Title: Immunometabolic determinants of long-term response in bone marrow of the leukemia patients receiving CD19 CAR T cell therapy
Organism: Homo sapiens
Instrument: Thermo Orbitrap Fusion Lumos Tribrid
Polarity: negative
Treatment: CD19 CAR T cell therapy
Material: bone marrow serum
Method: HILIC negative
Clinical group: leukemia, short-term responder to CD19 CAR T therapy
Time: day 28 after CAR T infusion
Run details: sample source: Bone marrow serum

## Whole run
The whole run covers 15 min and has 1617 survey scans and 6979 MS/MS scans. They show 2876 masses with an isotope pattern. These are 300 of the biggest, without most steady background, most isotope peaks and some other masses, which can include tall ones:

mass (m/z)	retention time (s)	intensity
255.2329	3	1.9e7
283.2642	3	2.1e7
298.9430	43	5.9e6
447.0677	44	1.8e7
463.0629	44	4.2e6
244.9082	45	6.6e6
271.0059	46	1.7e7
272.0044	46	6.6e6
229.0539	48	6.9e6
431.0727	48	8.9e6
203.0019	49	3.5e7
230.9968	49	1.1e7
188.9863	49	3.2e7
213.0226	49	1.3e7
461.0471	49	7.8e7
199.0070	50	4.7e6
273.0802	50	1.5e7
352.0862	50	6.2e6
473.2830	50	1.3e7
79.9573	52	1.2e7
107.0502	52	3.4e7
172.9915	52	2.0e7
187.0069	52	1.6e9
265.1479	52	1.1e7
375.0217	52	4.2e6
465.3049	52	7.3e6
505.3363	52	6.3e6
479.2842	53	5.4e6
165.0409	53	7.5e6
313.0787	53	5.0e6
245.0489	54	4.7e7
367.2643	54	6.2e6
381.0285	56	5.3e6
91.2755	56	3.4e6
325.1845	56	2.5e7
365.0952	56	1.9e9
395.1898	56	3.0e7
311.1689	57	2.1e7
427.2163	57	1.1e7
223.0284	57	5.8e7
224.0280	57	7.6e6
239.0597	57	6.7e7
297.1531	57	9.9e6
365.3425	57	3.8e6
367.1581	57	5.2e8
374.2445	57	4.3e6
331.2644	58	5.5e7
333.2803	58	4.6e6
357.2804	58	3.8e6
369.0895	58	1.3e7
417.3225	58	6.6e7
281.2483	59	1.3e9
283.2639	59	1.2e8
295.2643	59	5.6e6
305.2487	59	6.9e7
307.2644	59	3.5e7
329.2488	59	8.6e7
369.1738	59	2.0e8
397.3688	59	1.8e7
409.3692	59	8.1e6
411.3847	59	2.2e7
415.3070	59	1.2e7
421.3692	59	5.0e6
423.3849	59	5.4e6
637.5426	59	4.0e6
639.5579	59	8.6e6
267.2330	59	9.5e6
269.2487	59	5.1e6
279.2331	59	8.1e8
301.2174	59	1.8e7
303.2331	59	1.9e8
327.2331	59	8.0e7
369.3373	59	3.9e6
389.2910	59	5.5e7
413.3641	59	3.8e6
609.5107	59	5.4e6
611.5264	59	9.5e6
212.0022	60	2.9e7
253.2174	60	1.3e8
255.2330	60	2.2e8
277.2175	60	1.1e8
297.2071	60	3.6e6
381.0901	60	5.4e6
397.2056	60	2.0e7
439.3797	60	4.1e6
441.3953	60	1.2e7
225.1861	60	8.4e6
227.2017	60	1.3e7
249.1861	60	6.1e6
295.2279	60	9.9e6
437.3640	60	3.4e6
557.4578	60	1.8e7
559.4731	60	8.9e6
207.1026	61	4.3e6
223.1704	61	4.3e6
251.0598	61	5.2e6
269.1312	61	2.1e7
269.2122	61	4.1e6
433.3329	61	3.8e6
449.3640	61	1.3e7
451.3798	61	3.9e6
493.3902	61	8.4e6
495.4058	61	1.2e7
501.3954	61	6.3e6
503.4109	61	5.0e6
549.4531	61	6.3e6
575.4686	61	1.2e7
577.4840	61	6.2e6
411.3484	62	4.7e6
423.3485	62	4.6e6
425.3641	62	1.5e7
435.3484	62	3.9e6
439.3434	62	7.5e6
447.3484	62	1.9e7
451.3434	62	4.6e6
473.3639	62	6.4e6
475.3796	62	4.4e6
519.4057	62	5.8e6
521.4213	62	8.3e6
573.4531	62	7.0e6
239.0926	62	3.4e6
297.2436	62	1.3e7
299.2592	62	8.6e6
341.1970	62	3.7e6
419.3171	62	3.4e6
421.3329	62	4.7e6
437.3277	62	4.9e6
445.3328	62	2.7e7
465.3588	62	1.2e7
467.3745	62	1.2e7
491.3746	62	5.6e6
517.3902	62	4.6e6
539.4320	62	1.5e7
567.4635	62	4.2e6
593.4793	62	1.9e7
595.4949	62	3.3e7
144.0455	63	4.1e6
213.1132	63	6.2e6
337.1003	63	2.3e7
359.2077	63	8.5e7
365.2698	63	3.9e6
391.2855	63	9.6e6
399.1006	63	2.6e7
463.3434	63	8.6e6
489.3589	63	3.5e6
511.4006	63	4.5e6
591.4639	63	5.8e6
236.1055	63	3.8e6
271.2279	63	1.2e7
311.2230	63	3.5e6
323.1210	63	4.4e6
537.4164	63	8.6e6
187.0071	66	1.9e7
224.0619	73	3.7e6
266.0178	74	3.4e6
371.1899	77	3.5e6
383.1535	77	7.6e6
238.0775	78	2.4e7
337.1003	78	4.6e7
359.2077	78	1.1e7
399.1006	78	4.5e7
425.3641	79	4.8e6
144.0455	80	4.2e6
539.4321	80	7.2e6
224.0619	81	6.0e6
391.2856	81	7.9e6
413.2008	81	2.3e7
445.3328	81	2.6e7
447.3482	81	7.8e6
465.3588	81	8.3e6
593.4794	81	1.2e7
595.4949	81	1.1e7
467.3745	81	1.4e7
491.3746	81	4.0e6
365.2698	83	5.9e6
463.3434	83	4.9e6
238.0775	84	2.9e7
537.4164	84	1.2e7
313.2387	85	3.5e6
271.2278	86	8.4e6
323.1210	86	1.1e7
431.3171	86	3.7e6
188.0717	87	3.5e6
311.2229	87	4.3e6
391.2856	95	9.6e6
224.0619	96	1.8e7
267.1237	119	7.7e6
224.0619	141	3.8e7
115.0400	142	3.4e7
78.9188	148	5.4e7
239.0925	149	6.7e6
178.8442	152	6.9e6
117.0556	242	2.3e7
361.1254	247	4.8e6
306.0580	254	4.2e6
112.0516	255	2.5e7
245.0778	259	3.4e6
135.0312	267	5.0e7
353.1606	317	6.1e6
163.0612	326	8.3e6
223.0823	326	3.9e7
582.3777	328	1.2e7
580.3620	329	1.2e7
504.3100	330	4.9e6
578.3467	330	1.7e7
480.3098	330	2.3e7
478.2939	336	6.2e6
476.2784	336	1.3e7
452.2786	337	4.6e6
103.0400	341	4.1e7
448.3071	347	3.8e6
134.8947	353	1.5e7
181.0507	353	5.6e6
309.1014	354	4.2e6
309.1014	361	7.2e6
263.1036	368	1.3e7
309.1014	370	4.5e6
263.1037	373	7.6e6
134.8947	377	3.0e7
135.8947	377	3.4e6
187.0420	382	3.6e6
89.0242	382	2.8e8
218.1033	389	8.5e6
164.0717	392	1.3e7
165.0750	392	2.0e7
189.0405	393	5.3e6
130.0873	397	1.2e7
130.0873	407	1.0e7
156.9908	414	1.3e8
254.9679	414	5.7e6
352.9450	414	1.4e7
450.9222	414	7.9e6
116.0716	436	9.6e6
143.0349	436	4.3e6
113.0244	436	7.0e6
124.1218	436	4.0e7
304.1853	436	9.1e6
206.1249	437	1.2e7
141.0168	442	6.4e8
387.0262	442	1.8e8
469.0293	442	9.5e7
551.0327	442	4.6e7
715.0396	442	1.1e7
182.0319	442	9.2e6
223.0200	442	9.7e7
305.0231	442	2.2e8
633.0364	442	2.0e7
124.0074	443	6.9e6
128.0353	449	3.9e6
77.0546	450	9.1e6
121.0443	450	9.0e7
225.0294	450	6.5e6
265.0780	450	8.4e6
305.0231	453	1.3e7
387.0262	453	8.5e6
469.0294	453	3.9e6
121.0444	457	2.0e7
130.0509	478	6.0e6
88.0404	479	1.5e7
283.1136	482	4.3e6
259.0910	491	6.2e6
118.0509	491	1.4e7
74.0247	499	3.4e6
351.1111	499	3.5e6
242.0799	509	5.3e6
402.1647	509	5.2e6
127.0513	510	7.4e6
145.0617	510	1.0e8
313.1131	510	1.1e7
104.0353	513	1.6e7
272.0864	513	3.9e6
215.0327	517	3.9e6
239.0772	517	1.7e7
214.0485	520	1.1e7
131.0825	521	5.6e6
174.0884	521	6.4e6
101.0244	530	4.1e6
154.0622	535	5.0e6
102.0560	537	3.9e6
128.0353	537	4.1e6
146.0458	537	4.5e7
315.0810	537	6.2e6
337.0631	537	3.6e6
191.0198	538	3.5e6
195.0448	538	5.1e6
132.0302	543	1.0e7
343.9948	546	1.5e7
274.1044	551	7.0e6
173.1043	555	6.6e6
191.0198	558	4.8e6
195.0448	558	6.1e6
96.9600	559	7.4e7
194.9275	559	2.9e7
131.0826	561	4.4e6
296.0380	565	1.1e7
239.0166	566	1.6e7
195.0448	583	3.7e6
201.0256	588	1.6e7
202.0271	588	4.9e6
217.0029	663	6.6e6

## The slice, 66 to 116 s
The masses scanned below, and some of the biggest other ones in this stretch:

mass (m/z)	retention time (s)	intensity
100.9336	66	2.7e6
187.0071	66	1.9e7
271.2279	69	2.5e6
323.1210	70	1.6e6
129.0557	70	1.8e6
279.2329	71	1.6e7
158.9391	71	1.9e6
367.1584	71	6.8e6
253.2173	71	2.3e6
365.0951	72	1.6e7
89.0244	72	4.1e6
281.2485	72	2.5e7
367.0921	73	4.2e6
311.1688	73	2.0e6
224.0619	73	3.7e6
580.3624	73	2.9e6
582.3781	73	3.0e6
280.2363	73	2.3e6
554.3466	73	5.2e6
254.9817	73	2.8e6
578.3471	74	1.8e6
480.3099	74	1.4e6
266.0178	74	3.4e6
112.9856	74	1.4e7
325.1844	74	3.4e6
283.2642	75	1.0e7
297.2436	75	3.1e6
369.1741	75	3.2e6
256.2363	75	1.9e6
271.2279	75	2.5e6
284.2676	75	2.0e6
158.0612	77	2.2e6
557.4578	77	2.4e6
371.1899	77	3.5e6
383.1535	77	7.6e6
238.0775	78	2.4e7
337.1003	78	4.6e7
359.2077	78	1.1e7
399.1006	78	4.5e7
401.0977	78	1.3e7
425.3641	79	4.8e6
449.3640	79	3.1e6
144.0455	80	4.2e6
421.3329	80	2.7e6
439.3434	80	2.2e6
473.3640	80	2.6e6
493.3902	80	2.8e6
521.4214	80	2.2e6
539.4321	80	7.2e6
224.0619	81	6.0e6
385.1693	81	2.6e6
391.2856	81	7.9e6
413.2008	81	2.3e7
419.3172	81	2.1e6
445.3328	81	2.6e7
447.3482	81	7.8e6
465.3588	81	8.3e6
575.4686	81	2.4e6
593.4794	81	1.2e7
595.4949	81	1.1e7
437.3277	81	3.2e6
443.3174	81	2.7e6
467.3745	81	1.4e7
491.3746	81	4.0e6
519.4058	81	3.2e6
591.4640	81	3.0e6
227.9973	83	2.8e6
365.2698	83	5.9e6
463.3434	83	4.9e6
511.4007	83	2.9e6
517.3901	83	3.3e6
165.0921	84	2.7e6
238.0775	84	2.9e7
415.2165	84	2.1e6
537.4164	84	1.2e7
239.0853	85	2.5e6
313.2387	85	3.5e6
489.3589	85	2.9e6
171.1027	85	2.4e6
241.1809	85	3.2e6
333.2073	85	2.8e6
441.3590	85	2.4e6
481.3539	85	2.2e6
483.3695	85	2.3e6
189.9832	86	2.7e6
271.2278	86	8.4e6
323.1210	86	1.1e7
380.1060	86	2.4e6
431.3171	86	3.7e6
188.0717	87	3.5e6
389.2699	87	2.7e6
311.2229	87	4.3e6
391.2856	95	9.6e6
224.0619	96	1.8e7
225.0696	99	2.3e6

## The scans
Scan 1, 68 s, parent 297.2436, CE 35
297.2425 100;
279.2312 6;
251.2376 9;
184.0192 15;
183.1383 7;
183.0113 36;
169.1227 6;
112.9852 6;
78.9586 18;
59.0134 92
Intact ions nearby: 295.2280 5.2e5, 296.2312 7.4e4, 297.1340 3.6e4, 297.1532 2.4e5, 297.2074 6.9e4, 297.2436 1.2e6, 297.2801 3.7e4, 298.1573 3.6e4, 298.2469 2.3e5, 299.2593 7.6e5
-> Ion formula C18H33O3-; adduct and structure open. Estimated probability 1.00.
Peaks: 59.0134 C2H3O2-; 169.1227 C10H17O2-; 183.1383 C11H19O2-; 251.2376 C17H31O- (loss of CH2O2); 279.2312 C18H31O2- (loss of H2O); 297.2425 C18H33O3- (precursor)

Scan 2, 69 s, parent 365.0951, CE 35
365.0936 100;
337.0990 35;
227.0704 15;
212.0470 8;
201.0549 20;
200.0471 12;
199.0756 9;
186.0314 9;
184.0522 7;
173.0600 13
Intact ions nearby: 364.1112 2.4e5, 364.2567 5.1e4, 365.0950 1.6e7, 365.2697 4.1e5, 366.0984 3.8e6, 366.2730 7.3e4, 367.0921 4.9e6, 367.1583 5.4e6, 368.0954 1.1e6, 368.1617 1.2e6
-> Level 2: Atovaquone | C22H19ClO3 | [M-H]- | O=C1C(=O)c2ccccc2C(O)=C1C1CCC(c2ccc(Cl)cc2)CC1. Class: Benzenoids > Naphthalenes.
Peaks: 173.0600 C11H9O2-; 184.0522 C12H8O2-•; 186.0314 C11H6O3-•; 199.0756 C13H11O2-; 200.0471 C12H8O3-•; 201.0549 C12H9O3-; 212.0470 C13H8O3-•; 227.0704 C14H11O3-; 337.0990 C21H18ClO2- (loss of CO); 365.0936 C22H18ClO3- (precursor)

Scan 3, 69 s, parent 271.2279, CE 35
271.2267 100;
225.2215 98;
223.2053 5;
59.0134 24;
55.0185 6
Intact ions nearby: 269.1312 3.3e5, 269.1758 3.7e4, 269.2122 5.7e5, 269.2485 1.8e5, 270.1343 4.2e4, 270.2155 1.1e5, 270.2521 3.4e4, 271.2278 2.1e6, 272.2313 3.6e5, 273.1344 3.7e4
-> Ion formula C16H31O3-; adduct and structure open. Estimated probability 1.00. Likely class: Fatty Acyls.
Peaks: 55.0185 C3H3O-; 59.0134 C2H3O2-; 223.2053 C15H27O- (loss of CH4O2); 225.2215 C15H29O- (loss of CH2O2); 271.2267 C16H31O3- (precursor)

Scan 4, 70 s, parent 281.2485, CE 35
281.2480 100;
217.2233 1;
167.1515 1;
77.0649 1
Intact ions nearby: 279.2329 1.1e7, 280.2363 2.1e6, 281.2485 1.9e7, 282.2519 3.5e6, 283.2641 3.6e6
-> Tentative composition C18H33O2-.

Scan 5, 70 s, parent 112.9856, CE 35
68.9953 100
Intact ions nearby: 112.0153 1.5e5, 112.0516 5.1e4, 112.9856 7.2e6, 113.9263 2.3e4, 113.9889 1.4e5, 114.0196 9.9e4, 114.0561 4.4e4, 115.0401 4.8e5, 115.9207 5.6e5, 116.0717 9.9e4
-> [M-H]- of C2HF3O2; a weak lead is Trifluoroacetic acid, O=C(O)C(F)(F)F or something close to it. Estimated probability 0.52. Likely class: Carboxylic acids and derivatives.
Peaks: 68.9953 CF3- (loss of CO2)
Ranked candidates for C2HF3O2 [M-H]-: Trifluoroacetic acid, O=C(O)C(F)(F)F (0.49); not listed (0.51)

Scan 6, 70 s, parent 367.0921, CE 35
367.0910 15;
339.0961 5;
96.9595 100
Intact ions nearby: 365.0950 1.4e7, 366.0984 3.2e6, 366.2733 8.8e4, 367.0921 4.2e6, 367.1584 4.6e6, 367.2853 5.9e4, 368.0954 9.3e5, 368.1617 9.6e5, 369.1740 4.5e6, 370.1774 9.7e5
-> Ion formula C22H18ClO3-; adduct and structure open. The selected precursor is its M+2 isotope peak. The spectrum may be mixed.

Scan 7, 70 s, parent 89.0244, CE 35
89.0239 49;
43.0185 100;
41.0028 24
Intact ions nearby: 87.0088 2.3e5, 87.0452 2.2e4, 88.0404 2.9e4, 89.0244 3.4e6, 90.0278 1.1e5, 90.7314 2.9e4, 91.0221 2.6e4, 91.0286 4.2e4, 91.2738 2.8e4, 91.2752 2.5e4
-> Ion formula C3H5O3-; adduct and structure open. Estimated probability 1.00.
Peaks: 41.0028 C2HO- (loss of CH4O2); 43.0185 C2H3O- (loss of CH2O2); 89.0239 C3H5O3- (precursor)

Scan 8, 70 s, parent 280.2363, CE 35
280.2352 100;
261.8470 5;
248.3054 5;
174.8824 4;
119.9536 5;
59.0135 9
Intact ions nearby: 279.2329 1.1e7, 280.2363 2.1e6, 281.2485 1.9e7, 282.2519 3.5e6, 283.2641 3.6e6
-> Tentative composition C18H31O2-. The selected precursor is its M+1 isotope peak.

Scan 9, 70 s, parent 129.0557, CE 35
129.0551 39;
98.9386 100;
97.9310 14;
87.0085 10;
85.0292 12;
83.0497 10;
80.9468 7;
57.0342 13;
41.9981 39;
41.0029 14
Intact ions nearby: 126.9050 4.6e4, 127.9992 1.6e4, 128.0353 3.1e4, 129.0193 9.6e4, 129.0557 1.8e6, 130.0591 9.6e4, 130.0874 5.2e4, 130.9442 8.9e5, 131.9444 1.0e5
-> Ion formula C6H9O3-; adduct and structure open. Much of the strong signal is not assigned to this ion.

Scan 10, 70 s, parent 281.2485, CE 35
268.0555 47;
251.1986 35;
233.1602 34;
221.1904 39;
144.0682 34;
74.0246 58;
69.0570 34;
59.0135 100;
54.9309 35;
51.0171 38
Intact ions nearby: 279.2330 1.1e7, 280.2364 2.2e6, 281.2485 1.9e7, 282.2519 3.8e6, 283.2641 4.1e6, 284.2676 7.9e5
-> Tentative composition C18H33O2-. Much of the strong signal is not assigned to this ion.

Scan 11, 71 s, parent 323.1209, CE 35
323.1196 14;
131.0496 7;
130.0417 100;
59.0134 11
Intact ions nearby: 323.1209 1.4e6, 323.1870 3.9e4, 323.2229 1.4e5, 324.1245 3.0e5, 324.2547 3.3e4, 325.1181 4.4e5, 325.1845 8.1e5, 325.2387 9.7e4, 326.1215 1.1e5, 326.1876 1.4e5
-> Ranked ion formulas (unconfirmed): C20H20O2P-, score 0.69. The first would be C20H21O2P as [M-H]-. By mass alone: 59.0134 C2H3O2-.

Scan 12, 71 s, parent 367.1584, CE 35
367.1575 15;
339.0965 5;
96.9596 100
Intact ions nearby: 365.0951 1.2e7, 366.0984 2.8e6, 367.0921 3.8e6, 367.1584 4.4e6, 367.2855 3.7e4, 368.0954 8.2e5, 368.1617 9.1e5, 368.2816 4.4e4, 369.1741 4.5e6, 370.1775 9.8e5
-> Tentatively dehydroepiandrosterone sulfate, CC12CCC3C(CC=C4CC(OS(=O)(=O)O)CCC43C)C1CCC2=O (C19H28O5S, [M-H]-). Estimated probability 0.65.
Peaks: 96.9596 HO4S-; 367.1575 C19H27O5S- (precursor)
Ranked candidates for C19H28O5S [M-H]-: dehydroepiandrosterone sulfate, CC12CCC3C(CC=C4CC(OS(=O)(=O)O)CCC43C)C1CCC2=O (0.65); CC1CC2C(CC=C3CC(OS(=O)(=O)O)CCC32C)C2CCC(=O)C12 (0.05); CC12CCCCC1=CCC1C2CCC2(COS(=O)(=O)O)C(=O)CCC12 (0.04); not listed (0.26)

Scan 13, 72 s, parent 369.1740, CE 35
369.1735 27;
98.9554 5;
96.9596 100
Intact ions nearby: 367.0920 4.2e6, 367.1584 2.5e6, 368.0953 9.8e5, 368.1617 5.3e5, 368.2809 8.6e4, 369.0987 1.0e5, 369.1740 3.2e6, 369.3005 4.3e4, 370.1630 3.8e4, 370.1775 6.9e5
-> Tentative composition C19H29O5S-. This ion alone may not settle the call. Estimated probability 0.86.
Peaks: 96.9596 HO4S-; 369.1735 C19H29O5S- (precursor)

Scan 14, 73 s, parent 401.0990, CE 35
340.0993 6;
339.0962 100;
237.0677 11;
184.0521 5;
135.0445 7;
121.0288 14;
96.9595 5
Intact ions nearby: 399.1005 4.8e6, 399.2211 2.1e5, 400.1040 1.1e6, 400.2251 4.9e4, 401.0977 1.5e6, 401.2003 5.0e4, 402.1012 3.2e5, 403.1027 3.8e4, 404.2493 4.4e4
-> Tentative composition C19H17N2O8-. Estimated probability 0.51.
Peaks: 121.0288 C7H5O2-; 135.0445 C8H7O2-; 339.0962 C18H15N2O5- (loss of CH2O3)

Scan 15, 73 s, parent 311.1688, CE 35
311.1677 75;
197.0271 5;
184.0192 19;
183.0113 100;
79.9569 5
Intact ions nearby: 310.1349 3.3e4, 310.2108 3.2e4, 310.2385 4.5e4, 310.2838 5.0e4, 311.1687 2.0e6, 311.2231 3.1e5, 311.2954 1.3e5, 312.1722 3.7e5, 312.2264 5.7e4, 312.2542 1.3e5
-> C17H27O3S-; most likely C17H28O3S as [M-H]-. No structure assigned. Estimated probability 0.99. Likely class: Benzene and substituted derivatives.
Peaks: 183.0113 C8H7O3S-; 184.0192 C8H8O3S-•; 197.0271 C9H9O3S-; 311.1677 C17H27O3S- (precursor)
Ranked candidates for C17H28O3S [M-H]-: 4-undecan-3-ylbenzenesulfonic acid, CCCCCCCCC(CC)c1ccc(S(=O)(=O)O)cc1 (0.13); 4-undecan-6-ylbenzenesulfonic acid, CCCCCC(CCCCC)c1ccc(S(=O)(=O)O)cc1 (0.11); C11-LAS, CCCCCCC(CCCC)c1ccc(S(=O)(=O)O)cc1 (0.07); 4-undecan-2-ylbenzenesulfonic acid, CCCCCCCCCC(C)c1ccc(S(=O)(=O)O)cc1 (0.07); not listed (0.62)

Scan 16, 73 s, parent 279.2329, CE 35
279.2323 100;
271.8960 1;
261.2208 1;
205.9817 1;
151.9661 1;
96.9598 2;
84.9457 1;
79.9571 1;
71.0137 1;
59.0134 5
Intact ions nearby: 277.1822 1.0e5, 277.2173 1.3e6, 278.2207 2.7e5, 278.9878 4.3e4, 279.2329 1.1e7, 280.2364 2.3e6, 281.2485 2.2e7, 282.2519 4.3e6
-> Probably FA 18:2, C18H32O2, as [M-H]-.

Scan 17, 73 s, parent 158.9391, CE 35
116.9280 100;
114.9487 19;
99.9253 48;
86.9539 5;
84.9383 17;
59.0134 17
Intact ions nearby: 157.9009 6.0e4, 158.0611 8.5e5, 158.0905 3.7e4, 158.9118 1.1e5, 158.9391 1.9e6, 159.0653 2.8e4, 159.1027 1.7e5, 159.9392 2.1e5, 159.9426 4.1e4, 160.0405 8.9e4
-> Likely inorganic or metal-containing ion. Estimated probability 0.80.

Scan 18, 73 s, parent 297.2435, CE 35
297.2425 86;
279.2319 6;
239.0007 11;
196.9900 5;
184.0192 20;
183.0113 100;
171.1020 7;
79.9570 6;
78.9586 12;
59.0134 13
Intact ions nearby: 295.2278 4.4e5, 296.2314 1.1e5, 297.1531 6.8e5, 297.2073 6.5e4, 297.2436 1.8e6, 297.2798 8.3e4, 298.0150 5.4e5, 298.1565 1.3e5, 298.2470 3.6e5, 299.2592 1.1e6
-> Ion formula C18H33O3-; adduct and structure open.

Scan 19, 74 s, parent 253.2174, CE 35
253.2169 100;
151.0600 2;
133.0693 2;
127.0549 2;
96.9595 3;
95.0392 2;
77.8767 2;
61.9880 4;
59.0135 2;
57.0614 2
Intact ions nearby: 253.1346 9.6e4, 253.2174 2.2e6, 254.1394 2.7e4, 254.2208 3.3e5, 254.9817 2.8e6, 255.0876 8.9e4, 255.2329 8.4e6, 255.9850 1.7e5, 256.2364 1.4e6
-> Ion formula C16H29O2-; adduct and structure open. This scan alone may not settle the call.

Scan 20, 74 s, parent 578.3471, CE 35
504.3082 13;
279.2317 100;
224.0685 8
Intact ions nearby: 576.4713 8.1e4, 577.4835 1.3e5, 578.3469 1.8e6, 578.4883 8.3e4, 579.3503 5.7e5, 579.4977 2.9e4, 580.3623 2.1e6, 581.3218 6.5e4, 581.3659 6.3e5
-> Probably LPC 18:2, C26H50NO7P, as [M+CH3COO]-. Estimated probability 0.86.
Peaks: 224.0685 C7H15NO5P-; 279.2317 C18H31O2-; 504.3082 C25H47NO7P- (loss of C3H6O2)

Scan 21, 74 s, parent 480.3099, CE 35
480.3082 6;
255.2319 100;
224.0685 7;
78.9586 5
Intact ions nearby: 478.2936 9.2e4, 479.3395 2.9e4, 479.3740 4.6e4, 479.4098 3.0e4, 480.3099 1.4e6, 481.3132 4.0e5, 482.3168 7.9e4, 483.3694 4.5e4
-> C23H47NO7P-; most likely C23H48NO7P as [M-H]-. No structure assigned. Estimated probability 0.99. Likely class: Glycerophospholipids.
Peaks: 78.9586 O3P-; 224.0685 C7H15NO5P-; 255.2319 C16H31O2-; 480.3082 C23H47NO7P- (precursor)

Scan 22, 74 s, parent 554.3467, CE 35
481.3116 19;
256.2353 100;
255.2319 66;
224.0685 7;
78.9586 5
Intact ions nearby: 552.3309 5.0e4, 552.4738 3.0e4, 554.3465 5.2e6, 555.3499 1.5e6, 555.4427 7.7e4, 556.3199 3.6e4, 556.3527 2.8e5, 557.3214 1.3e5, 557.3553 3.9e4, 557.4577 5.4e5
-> Ion formula C26H53NO9P-; adduct and structure open. Much of the strong signal is not assigned to this ion.

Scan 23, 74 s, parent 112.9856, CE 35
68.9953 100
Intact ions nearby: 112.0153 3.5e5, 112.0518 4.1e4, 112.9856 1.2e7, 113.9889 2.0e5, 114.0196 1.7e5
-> [M-H]- of C2HF3O2; a weak lead is Trifluoroacetic acid, O=C(O)C(F)(F)F or something close to it. Estimated probability 0.52. Likely class: Carboxylic acids and derivatives.
Peaks: 68.9953 CF3- (loss of CO2)
Ranked candidates for C2HF3O2 [M-H]-: Trifluoroacetic acid, O=C(O)C(F)(F)F (0.49); not listed (0.51)

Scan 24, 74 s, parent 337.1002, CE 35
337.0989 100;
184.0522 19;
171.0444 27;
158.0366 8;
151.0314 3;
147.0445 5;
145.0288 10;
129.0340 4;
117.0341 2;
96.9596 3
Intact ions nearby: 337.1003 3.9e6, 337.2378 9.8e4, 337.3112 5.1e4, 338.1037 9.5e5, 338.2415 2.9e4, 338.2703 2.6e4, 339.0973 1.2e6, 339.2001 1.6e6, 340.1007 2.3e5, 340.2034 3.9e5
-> Tentative composition C21H18ClO2-. Estimated probability 0.51.
Peaks: 117.0341 C8H5O-; 129.0340 C9H5O-; 145.0288 C9H5O2-; 147.0445 C9H7O2-; 151.0314 C9H8Cl-; 158.0366 C10H6O2-•; 171.0444 C11H7O2-; 184.0522 C12H8O2-•; 337.0989 C21H18ClO2- (precursor)

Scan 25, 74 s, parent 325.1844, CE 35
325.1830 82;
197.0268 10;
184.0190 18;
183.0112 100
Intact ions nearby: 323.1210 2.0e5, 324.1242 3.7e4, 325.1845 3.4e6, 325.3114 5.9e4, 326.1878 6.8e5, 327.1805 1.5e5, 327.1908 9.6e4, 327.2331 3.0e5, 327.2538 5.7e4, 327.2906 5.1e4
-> [M-H]- of C18H30O3S; a weak lead is 4-dodecan-6-ylbenzenesulfonic acid, CCCCCCC(CCCCC)c1ccc(S(=O)(=O)O)cc1 or something close to it. Estimated probability 0.52. Likely class: Benzene and substituted derivatives.
Peaks: 183.0112 C8H7O3S-; 184.0190 C8H8O3S-•; 197.0268 C9H9O3S-; 325.1830 C18H29O3S- (precursor)

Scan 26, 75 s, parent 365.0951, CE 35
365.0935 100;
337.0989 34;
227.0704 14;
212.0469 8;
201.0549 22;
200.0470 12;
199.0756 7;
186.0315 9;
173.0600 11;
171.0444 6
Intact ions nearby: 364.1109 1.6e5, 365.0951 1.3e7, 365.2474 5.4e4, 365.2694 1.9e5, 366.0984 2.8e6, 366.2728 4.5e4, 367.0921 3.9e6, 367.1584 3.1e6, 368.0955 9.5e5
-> C22H19ClO3, seen as [M-H]-. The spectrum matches Atovaquone, O=C1C(=O)c2ccccc2C(O)=C1C1CCC(c2ccc(Cl)cc2)CC1 (MSI level 2). Compound class: Benzenoids / Naphthalenes.
Peaks: 171.0444 C11H7O2-; 173.0600 C11H9O2-; 186.0315 C11H6O3-•; 199.0756 C13H11O2-; 200.0470 C12H8O3-•; 201.0549 C12H9O3-; 212.0469 C13H8O3-•; 227.0704 C14H11O3-; 337.0989 C21H18ClO2- (loss of CO); 365.0935 C22H18ClO3- (precursor)

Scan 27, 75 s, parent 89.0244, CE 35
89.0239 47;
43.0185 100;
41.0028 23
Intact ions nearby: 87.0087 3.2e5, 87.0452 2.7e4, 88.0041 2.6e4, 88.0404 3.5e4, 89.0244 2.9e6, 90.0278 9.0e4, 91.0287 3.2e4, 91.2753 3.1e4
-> Ion formula C3H5O3-; adduct and structure open. Estimated probability 1.00.
Peaks: 41.0028 C2HO- (loss of CH4O2); 43.0185 C2H3O- (loss of CH2O2); 89.0239 C3H5O3- (precursor)

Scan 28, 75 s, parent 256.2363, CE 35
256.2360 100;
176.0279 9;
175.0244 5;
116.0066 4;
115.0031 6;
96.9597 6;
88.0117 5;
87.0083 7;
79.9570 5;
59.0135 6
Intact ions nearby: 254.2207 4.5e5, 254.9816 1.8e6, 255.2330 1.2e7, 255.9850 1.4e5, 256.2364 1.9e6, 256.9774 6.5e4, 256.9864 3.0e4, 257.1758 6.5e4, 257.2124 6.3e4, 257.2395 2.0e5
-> Tentative composition C16H31O2-. The selected precursor is its M+1 isotope peak.

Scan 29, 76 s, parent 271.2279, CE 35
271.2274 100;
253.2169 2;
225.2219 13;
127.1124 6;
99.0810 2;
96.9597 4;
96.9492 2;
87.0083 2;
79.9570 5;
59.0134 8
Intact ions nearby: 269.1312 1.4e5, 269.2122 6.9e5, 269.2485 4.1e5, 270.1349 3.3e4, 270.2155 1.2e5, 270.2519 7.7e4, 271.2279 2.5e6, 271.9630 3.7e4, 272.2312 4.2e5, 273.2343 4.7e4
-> Ion formula C16H31O3-; adduct and structure open. Estimated probability 1.00. Likely class: Fatty Acyls.
Peaks: 59.0134 C2H3O2-; 87.0083 C3H3O3-; 99.0810 C6H11O-; 127.1124 C8H15O-; 225.2219 C15H29O- (loss of CH2O2); 253.2169 C16H29O2- (loss of H2O); 271.2274 C16H31O3- (precursor)

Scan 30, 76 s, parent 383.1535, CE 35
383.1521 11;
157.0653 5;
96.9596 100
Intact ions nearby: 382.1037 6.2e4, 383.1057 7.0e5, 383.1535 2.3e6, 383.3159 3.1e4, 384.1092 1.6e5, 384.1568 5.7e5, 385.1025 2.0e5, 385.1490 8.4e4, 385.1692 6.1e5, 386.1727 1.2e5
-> C19H27O6S-; most likely C19H28O6S as [M-H]-. No structure assigned. Estimated probability 0.72.
Peaks: 96.9596 HO4S-; 157.0653 C11H9O-; 383.1521 C19H27O6S- (precursor)
Ranked candidates for C19H28O6S [M-H]-: 3beta-sulfooxy-16alpha-hydroxy-androst-5-en-17-one, CC12CCC3C(CC=C4CC(OS(=O)(=O)O)CCC43C)C1CC(O)C2=O (0.41); CC12CCC3C(C(O)C=C4CC(OS(=O)(=O)O)CCC43C)C1CCC2=O (0.04); not listed (0.55)

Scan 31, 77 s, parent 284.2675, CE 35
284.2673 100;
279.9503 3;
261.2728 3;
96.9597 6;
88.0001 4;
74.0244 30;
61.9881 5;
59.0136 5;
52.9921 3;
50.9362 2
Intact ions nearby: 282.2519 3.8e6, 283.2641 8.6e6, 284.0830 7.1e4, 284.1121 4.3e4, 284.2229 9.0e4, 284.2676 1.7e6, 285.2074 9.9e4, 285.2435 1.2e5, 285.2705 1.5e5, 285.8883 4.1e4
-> Tentative composition C18H35O2-. The selected precursor is its M+1 isotope peak.

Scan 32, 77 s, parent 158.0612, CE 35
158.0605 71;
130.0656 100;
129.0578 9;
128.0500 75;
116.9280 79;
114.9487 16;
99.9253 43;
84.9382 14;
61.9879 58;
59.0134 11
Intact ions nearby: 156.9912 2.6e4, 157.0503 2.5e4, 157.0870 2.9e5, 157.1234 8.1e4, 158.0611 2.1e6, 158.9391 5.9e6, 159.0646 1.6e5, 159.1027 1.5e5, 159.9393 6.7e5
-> Ion formula C10H8NO-; adduct and structure open.

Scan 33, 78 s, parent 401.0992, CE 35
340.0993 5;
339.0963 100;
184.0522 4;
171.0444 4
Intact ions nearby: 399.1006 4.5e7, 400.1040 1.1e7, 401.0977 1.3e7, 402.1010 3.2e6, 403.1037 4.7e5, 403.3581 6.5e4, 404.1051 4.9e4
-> Tentative composition C19H17N2O8-. Estimated probability 0.51.
Peaks: 171.0444 C11H7O2-; 339.0963 C18H15N2O5- (loss of CH2O3)

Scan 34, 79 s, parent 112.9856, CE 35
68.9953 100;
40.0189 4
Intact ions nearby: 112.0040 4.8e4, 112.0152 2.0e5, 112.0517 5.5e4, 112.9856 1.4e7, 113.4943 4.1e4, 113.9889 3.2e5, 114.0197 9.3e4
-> [M-H]- of C2HF3O2; a weak lead is Trifluoroacetic acid, O=C(O)C(F)(F)F or something close to it. Estimated probability 0.52. Likely class: Carboxylic acids and derivatives.
Peaks: 68.9953 CF3- (loss of CO2)
Ranked candidates for C2HF3O2 [M-H]-: Trifluoroacetic acid, O=C(O)C(F)(F)F (0.49); not listed (0.51)

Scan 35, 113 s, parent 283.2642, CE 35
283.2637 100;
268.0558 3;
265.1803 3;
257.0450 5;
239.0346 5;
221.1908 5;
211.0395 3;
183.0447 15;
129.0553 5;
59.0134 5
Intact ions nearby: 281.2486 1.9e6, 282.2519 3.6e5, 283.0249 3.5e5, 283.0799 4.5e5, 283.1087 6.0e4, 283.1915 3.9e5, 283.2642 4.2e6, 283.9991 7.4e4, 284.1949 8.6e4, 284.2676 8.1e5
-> Ion formula C18H35O2-; adduct and structure open.

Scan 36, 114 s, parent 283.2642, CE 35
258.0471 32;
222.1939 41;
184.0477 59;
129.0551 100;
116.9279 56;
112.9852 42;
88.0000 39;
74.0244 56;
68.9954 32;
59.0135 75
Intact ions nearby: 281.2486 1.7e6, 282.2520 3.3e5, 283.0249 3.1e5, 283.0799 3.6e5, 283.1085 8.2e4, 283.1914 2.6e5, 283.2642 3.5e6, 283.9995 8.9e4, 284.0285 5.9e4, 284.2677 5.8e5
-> Ion formula C18H35O2-; adduct and structure open. This scan alone may not settle the call. Much of the strong signal is not assigned to this ion.

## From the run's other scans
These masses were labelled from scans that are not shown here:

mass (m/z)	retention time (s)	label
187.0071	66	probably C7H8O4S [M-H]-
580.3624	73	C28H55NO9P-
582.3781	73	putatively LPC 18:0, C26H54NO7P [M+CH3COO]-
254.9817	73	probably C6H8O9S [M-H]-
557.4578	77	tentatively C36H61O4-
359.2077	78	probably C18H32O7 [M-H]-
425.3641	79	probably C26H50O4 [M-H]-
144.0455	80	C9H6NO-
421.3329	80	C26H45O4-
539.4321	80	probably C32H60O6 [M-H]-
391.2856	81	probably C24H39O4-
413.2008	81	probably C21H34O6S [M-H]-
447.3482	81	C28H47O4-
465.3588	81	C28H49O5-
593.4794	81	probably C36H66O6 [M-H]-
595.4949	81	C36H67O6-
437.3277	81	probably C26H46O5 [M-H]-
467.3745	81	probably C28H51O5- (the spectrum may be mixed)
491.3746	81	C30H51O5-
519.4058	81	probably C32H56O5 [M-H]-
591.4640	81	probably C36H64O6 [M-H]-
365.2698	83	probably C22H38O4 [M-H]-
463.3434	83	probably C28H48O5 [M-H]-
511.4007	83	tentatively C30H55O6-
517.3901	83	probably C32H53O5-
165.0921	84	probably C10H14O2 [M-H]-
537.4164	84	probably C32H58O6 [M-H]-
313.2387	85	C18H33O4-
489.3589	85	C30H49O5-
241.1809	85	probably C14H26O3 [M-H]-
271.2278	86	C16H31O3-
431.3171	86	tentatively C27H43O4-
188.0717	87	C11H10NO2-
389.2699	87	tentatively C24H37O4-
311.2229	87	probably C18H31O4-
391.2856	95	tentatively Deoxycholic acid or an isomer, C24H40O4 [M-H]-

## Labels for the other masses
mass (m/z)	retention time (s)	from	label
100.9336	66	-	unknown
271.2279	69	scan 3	C16H31O3-
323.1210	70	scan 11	unknown
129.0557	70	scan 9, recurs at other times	probably C6H9O3- (the spectrum may be mixed) (perhaps background, or a peak's tail)
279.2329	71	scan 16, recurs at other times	likely FA 18:2, C18H32O2 [M-H]- (perhaps background, or a peak's tail)
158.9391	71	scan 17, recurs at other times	probably an inorganic or metal-containing ion (perhaps background, or a peak's tail)
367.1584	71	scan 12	tentatively dehydroepiandrosterone sulfate, C19H28O5S [M-H]-
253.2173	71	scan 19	probably C16H29O2-
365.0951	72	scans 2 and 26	putatively Atovaquone, C22H19ClO3 [M-H]-
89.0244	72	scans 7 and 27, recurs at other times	C3H5O3- (perhaps background, or a peak's tail)
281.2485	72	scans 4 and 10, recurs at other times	tentatively C18H33O2- (perhaps background, or a peak's tail)
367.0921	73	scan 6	perhaps an isotope peak of C22H18ClO3-
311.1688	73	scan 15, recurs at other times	probably C17H28O3S [M-H]- (perhaps background, or a peak's tail)
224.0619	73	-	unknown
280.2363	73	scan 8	perhaps an isotope peak of C18H31O2-
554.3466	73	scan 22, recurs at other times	probably C26H53NO9P- (the spectrum may be mixed) (perhaps background, or a peak's tail)
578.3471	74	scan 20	likely LPC 18:2, C26H50NO7P [M+CH3COO]-
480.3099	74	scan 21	probably C23H48NO7P [M-H]-
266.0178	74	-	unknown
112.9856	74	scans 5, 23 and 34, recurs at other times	tentatively Trifluoroacetic acid or an isomer, C2HF3O2 [M-H]-, usually a lab contaminant (perhaps background, or a peak's tail)
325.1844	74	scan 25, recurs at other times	tentatively 4-dodecan-6-ylbenzenesulfonic acid or an isomer, C18H30O3S [M-H]-, usually a lab contaminant (perhaps background, or a peak's tail)
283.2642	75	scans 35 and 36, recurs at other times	probably C18H35O2- (perhaps background, or a peak's tail)
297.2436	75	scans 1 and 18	C18H33O3-
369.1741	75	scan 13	tentatively C19H29O5S-
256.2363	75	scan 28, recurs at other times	perhaps an isotope peak of C16H31O2- (perhaps background, or a peak's tail)
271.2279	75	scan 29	C16H31O3-
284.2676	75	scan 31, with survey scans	probably an isotope peak of 283.2642
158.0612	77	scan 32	probably C10H8NO-
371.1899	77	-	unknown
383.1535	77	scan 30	probably C19H28O6S [M-H]-
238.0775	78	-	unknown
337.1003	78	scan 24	tentatively C21H18ClO2-
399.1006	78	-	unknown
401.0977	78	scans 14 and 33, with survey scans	probably an isotope peak of 399.1006, and not the ion that its scan alone suggests
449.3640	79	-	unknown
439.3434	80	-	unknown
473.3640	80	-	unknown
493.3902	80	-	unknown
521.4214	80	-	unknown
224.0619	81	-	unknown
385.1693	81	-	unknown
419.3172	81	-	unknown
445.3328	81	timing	probably [M-H-H2O]- of the molecule that gives 463.3434 (C28H48O5)
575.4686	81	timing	probably [M-H-H2O]- of the molecule that gives 593.4794 (C36H66O6)
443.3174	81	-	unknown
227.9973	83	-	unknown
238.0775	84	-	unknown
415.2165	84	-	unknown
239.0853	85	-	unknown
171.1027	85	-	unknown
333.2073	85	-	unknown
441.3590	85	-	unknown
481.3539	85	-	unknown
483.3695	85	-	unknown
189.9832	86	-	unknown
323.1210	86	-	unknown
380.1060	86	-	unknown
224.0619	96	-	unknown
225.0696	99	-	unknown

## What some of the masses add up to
- At 81 s, 2 masses probably come from one molecule, C36H66O6: 593.4794 [M-H]- and 575.4686 [M-H-H2O]-.
- At 83 s, 2 masses probably come from one molecule, C28H48O5: 463.3434 [M-H]- and 445.3328 [M-H-H2O]-.